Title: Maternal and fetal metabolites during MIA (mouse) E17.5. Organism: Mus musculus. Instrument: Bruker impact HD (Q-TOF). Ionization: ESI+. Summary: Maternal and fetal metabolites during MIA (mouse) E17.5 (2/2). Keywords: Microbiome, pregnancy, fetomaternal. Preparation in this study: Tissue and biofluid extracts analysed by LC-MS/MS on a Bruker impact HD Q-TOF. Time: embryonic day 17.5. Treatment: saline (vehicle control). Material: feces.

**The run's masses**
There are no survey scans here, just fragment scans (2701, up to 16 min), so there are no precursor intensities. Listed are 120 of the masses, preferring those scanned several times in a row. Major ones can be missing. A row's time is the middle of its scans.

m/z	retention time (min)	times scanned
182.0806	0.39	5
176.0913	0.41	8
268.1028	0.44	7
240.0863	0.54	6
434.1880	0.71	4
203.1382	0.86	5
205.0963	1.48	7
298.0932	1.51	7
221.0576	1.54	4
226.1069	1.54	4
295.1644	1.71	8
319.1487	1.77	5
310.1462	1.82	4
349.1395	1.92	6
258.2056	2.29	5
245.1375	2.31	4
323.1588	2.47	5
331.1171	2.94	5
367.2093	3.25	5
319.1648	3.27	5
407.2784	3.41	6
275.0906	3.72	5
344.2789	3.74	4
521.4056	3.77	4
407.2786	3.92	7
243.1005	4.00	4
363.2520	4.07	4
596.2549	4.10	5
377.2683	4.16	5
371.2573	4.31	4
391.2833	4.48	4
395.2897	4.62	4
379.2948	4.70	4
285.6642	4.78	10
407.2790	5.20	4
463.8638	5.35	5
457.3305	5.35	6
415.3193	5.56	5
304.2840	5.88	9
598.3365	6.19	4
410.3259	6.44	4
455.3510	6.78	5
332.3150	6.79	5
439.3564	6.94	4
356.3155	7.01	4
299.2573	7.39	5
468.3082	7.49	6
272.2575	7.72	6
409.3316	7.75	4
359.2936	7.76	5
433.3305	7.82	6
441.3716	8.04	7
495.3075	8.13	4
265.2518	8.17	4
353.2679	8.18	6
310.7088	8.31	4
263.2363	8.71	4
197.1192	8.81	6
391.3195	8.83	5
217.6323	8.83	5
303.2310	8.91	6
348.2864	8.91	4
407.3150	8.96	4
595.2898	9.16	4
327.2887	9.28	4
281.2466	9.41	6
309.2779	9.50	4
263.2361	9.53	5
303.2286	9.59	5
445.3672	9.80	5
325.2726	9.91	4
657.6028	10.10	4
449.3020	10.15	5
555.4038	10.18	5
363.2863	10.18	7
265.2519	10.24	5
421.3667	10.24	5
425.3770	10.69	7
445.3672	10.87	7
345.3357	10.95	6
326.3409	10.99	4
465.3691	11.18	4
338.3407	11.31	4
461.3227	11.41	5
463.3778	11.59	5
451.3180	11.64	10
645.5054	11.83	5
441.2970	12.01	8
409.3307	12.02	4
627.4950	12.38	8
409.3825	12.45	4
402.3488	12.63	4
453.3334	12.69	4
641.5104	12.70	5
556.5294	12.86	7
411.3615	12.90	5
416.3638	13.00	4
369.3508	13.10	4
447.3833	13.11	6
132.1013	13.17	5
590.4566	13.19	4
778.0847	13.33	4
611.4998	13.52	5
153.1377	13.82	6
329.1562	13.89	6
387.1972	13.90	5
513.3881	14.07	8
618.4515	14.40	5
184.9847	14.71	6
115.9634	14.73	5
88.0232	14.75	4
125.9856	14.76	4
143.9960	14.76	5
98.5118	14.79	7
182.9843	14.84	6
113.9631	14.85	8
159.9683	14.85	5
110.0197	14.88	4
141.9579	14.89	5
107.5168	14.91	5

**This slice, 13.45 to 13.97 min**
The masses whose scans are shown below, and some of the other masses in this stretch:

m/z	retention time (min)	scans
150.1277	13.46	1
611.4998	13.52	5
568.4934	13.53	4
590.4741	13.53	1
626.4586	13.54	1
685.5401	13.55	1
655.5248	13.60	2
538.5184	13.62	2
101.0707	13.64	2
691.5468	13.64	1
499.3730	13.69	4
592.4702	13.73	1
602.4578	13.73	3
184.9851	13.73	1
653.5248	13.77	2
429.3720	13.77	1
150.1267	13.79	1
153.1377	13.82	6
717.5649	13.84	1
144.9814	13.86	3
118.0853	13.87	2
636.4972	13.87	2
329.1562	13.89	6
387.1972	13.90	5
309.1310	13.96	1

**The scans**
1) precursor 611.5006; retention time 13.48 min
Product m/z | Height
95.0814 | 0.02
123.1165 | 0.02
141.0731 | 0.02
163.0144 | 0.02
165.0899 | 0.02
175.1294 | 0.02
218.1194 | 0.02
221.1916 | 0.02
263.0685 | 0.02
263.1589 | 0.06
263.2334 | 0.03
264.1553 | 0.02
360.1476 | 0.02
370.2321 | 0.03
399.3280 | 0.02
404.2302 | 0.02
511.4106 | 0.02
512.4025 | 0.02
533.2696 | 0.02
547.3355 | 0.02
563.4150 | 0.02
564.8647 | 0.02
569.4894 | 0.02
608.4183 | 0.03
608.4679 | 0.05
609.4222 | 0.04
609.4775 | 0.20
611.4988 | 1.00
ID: Precursor loses C2H2O to 569.4894. Fragments with one fitting formula: 123.1165 C9H15+. Formula: undetermined. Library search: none.

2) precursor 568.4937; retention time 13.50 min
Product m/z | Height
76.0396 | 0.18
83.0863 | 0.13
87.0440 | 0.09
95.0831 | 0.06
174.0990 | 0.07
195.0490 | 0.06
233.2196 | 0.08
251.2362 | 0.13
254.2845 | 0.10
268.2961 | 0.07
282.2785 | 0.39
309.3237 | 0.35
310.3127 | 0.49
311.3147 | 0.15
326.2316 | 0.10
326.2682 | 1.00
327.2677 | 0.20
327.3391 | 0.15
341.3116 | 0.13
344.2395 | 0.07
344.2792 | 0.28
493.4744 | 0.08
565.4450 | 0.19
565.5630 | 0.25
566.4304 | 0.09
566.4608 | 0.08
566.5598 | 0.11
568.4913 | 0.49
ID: Tentative composition C34H66NO5+. Confidence 0.81.
Fragment ions: 76.0396 = C2H6NO2+; 83.0863 = C6H11+; 87.0440 = C4H7O2+; 251.2362 = C17H31O+; 254.2845 = C17H36N+; 282.2785 = C18H36NO+; 326.2316 = C18H32NO4+; 326.2682 = C19H36NO3+; 344.2395 = C18H34NO5+; 344.2792 = C19H38NO4+; 568.4913 = C34H66NO5+ precursor

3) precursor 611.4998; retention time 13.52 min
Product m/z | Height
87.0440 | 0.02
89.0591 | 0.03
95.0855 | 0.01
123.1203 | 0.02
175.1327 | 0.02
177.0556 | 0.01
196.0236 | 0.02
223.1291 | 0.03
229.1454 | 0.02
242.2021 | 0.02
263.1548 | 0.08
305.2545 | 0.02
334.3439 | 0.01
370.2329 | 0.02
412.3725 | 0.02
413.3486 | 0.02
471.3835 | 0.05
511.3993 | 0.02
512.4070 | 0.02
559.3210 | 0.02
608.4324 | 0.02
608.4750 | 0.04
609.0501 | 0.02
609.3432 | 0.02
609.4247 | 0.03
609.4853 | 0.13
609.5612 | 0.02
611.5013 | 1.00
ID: Fragments with one fitting formula: 95.0855 C7H11+, 89.0591 C4H9O2+, 87.0440 C4H7O2+. Often a marker: 89.0591 (polyethylene glycol unit); isomers are possible. Formula: undetermined. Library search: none.

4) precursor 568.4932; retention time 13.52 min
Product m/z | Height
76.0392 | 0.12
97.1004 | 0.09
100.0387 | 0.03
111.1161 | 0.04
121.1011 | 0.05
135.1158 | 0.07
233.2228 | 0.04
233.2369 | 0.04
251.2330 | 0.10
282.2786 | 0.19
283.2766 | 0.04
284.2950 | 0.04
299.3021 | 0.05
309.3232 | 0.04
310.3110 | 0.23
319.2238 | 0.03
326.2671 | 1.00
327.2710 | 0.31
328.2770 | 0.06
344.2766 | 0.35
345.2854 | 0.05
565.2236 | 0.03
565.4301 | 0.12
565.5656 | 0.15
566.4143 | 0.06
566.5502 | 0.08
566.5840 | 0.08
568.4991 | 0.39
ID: Tentatively CC(C)CCCCCCCCCCCC(=O)OC(CCCCCCCCCCCC(C)C)CC(=O)NCC(=O)O or a related isomer (C34H65NO5, [M+H]+). Confidence 0.55. Class: Carboxylic acids and derivatives.
Fragment ions: 76.0392 = C2H6NO2+; 97.1004 = C7H13+; 121.1011 = C9H13+; 135.1158 = C10H15+; 282.2786 = C18H36NO+; 310.3110 = C20H40NO+; 326.2671 = C19H36NO3+; 344.2766 = C19H38NO4+

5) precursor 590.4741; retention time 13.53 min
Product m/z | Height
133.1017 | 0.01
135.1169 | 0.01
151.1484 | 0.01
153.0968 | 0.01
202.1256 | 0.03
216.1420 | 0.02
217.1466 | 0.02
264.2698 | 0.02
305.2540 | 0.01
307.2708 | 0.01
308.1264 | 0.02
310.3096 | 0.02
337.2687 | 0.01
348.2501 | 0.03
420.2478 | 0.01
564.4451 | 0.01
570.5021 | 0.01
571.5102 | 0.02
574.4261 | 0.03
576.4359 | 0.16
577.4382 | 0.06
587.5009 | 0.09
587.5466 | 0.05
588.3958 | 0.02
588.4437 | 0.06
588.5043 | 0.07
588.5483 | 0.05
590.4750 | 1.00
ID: Elutes with scan 4, and together they fit one molecule, C34H65NO5, as [M+H]+ there and [M+Na]+ here. That would make the ion C34H65NNaO5+.

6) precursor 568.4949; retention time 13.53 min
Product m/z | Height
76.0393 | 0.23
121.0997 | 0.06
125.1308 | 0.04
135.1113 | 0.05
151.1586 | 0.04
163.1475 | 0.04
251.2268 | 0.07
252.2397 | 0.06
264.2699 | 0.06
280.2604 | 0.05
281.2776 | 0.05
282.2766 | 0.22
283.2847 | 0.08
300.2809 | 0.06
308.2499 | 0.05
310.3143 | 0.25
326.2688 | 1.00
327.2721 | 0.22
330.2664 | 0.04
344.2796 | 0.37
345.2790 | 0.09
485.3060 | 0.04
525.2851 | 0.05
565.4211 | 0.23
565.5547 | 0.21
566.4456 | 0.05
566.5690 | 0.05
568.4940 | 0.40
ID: Tentative composition C34H66NO5+. Confidence 0.54.
Fragment ions: 76.0393 = C2H6NO2+; 121.0997 = C9H13+; 125.1308 = C9H17+; 163.1475 = C12H19+; 280.2604 = C18H34NO+; 282.2766 = C18H36NO+; 326.2688 = C19H36NO3+; 344.2796 = C19H38NO4+; 568.4940 = C34H66NO5+ precursor

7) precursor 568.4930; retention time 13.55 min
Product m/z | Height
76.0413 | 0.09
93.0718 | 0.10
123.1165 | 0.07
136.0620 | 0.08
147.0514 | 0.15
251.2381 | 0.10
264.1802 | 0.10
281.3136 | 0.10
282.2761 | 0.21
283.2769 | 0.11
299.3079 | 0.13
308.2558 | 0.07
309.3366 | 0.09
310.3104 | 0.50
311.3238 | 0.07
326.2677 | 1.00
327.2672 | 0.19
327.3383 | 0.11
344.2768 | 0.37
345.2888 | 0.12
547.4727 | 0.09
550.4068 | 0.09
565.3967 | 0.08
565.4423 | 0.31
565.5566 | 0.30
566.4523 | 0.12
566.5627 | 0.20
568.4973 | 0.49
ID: Tentative composition C34H66NO5+. Confidence 0.83.
Fragment ions: 123.1165 = C9H15+; 264.1802 = C12H26NO5+; 282.2761 = C18H36NO+; 308.2558 = C19H34NO2+; 310.3104 = C20H40NO+; 326.2677 = C19H36NO3+; 344.2768 = C19H38NO4+; 568.4973 = C34H66NO5+ precursor
Chance of each structure for C34H65NO5 [M+H]+: 0.16 CC(C)CCCCCCCCCCCC(=O)OC(CCCCCCCCCCCC(C)C)CC(=O)NCC(=O)O; 0.06 CCCCCCCCCCCCCCC(CC(=O)NCC(=O)O)OC(=O)CCCCCCCCCCCC(C)C; 0.78 other

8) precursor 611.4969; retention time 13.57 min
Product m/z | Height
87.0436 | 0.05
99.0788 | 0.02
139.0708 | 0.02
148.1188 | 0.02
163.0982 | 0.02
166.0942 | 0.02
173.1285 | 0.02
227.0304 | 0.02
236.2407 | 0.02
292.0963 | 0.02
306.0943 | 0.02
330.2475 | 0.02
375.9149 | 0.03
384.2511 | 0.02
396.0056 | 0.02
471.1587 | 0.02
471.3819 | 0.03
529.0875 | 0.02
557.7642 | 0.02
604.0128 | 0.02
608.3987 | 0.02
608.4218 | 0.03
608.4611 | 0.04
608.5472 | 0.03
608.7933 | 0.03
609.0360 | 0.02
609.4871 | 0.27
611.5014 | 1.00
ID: Fragments with one fitting formula: 87.0436 C4H7O2+. Formula: undetermined. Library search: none.

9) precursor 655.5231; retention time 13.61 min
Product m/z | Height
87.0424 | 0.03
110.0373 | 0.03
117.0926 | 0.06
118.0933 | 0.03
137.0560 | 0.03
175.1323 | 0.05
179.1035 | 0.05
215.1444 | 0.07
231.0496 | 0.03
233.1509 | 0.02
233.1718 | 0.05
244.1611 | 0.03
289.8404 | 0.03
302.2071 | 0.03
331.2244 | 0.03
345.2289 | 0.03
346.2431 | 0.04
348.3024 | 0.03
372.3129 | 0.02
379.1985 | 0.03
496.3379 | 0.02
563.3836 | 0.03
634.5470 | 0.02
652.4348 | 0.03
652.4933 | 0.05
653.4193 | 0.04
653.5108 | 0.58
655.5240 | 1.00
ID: Tentative composition C37H71N2O7+. This spectrum alone may not be enough to confirm it.

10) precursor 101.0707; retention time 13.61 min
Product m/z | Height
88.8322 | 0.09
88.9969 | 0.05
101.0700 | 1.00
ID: Tentative composition C4H9N2O+. This scan alone may not settle the call.

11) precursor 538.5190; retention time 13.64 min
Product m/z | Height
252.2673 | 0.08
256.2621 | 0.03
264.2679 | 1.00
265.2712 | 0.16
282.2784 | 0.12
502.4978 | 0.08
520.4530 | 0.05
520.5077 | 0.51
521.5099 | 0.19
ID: Level 3: Cer 18:1;O2/16:0 | C34H67NO3 | [M+H]+.
Fragment ions: 252.2673 = C17H34N+; 264.2679 = C18H34N+; 282.2784 = C18H36NO+; 502.4978 = C34H64NO+ loss of 2 H2O; 520.5077 = C34H66NO2+ loss of H2O

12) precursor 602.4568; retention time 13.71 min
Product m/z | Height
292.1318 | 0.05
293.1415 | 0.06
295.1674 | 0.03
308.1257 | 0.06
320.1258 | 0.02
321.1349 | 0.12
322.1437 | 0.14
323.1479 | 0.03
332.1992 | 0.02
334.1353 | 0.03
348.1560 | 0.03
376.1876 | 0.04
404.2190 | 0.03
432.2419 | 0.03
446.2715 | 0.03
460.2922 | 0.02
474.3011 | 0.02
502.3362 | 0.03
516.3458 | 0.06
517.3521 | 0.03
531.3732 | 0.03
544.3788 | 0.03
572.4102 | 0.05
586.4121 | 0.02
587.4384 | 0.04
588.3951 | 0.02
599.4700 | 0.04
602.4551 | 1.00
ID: Candidate ion formulas, none certain: C40H60NO3+ 0.20. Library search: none.

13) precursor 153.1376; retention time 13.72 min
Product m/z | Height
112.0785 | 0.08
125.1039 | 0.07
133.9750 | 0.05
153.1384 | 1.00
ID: Tentative composition C9H17N2+.

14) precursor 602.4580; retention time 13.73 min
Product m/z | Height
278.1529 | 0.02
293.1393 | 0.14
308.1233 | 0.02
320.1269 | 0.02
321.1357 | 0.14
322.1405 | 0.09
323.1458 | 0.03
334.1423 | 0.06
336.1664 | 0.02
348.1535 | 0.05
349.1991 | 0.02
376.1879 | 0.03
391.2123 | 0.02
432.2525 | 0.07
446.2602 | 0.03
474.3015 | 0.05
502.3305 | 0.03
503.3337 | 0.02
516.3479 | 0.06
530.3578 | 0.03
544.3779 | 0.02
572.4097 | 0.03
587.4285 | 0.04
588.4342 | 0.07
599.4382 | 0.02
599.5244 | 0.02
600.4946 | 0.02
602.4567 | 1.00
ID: Candidate ion formulas, none certain: C40H60NO3+ 0.14. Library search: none.

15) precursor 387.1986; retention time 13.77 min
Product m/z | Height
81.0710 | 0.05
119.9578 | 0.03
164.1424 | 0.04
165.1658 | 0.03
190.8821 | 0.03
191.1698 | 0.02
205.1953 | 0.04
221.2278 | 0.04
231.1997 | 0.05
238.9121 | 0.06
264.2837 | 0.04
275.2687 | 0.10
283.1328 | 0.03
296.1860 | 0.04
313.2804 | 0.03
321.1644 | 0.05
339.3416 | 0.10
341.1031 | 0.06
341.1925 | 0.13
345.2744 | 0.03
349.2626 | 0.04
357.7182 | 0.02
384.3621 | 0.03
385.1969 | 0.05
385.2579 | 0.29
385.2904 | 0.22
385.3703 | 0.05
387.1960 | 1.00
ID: Precursor loses CH2O2 to 341.1925. Fragments with one fitting formula: 164.1424 C11H18N+. Formula: undetermined. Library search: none.

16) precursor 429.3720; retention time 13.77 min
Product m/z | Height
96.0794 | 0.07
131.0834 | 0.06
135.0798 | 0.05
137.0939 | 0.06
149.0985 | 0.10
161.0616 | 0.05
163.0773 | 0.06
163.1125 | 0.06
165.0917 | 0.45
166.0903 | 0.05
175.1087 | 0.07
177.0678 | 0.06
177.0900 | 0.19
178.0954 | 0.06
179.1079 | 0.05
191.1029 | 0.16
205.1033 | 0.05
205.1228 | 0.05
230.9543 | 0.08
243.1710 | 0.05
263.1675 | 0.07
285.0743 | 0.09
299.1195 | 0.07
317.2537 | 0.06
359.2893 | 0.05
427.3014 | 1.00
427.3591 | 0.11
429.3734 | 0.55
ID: Tentative composition C29H49O2+. This spectrum alone may not be enough to confirm it.

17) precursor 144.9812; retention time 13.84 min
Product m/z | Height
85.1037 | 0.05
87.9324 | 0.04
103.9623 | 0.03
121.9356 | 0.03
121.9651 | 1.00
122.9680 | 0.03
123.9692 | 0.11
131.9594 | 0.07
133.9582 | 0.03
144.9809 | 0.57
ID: Likely inorganic or metal-containing ion. Confidence 0.80.

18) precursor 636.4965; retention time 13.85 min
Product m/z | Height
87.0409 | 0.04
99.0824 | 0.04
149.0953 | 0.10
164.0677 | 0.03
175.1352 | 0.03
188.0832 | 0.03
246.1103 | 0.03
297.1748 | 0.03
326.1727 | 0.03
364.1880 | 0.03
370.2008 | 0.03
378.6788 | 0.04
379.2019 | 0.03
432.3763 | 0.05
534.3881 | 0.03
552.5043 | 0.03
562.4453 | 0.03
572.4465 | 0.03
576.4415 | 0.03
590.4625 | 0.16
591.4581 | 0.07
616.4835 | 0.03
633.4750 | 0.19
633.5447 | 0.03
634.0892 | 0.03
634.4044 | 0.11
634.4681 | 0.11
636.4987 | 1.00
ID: Tentative composition C41H66NO4+. This scan alone may not settle the call.

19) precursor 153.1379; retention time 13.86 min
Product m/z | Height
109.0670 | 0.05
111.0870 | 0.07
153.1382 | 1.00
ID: Composition C9H17N2+; not identified further. This scan alone may not settle the call.

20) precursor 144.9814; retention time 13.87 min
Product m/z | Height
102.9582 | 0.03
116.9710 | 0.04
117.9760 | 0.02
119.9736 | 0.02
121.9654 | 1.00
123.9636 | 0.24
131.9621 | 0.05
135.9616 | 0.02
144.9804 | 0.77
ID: Likely inorganic or metal-containing ion. Confidence 0.80.

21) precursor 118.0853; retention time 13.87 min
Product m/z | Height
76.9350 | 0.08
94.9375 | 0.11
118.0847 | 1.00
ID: Tentative composition C5H12NO2+.

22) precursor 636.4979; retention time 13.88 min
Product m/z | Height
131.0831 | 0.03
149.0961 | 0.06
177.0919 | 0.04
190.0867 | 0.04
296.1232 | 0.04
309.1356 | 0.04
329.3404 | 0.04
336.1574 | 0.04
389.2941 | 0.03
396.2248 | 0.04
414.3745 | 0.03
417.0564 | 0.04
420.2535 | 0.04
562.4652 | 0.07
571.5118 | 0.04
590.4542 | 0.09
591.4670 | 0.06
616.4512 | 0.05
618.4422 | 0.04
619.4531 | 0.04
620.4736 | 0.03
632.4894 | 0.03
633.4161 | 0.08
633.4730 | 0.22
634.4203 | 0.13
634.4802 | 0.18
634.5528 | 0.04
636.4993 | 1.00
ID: Tentative composition C41H66NO4+. This scan alone may not settle the call.

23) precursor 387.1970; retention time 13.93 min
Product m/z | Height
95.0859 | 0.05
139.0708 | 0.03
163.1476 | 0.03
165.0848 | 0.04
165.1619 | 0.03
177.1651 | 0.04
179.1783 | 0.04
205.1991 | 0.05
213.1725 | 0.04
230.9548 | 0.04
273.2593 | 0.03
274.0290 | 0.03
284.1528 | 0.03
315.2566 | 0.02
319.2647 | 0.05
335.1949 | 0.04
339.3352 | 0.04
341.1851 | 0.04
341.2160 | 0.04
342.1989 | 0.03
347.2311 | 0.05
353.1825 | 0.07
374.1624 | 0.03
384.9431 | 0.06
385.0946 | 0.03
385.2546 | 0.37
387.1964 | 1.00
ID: Fragments with one fitting formula: 163.1476 C12H19+, 95.0859 C7H11+. Formula: undetermined. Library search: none.

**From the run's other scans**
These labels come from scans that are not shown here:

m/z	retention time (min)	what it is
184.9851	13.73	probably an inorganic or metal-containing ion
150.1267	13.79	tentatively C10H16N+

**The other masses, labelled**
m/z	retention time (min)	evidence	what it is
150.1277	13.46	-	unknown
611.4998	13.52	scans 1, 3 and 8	unknown
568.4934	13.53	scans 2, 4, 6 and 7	tentatively CC(C)CCCCCCCCCCCC(=O)OC(CCCCCCCCCCCC(C)C)CC(=O)NCC(=O)O or an isomer, C34H65NO5 [M+H]+
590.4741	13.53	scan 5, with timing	probably [M+Na]+ of the molecule that gives 568.4934 (C34H65NO5)
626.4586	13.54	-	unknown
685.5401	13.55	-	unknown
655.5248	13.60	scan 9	tentatively C37H71N2O7+
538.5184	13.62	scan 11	Cer 18:1;O2/16:0, C34H67NO3 [M+H]+
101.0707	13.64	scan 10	tentatively C4H9N2O+
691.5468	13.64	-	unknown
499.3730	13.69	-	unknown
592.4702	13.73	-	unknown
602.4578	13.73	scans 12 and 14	unknown
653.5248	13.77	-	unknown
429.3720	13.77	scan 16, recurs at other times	tentatively C29H49O2+ (perhaps background, or a peak's tail)
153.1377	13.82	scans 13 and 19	tentatively C9H17N2+
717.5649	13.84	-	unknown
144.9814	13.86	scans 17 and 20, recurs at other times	probably an inorganic or metal-containing ion (perhaps background, or a peak's tail)
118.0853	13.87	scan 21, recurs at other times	tentatively C5H12NO2+ (perhaps background, or a peak's tail)
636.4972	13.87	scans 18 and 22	tentatively C41H66NO4+
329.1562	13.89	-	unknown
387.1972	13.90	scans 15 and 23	unknown
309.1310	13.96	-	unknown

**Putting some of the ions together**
- At 13.53 min, 2 masses probably come from one molecule, tentatively CC(C)CCCCCCCCCCCC(=O)OC(CCCCCCCCCCCC(C)C)CC(=O)NCC(=O)O or an isomer (C34H65NO5): 568.4934 [M+H]+ and 590.4741 [M+Na]+.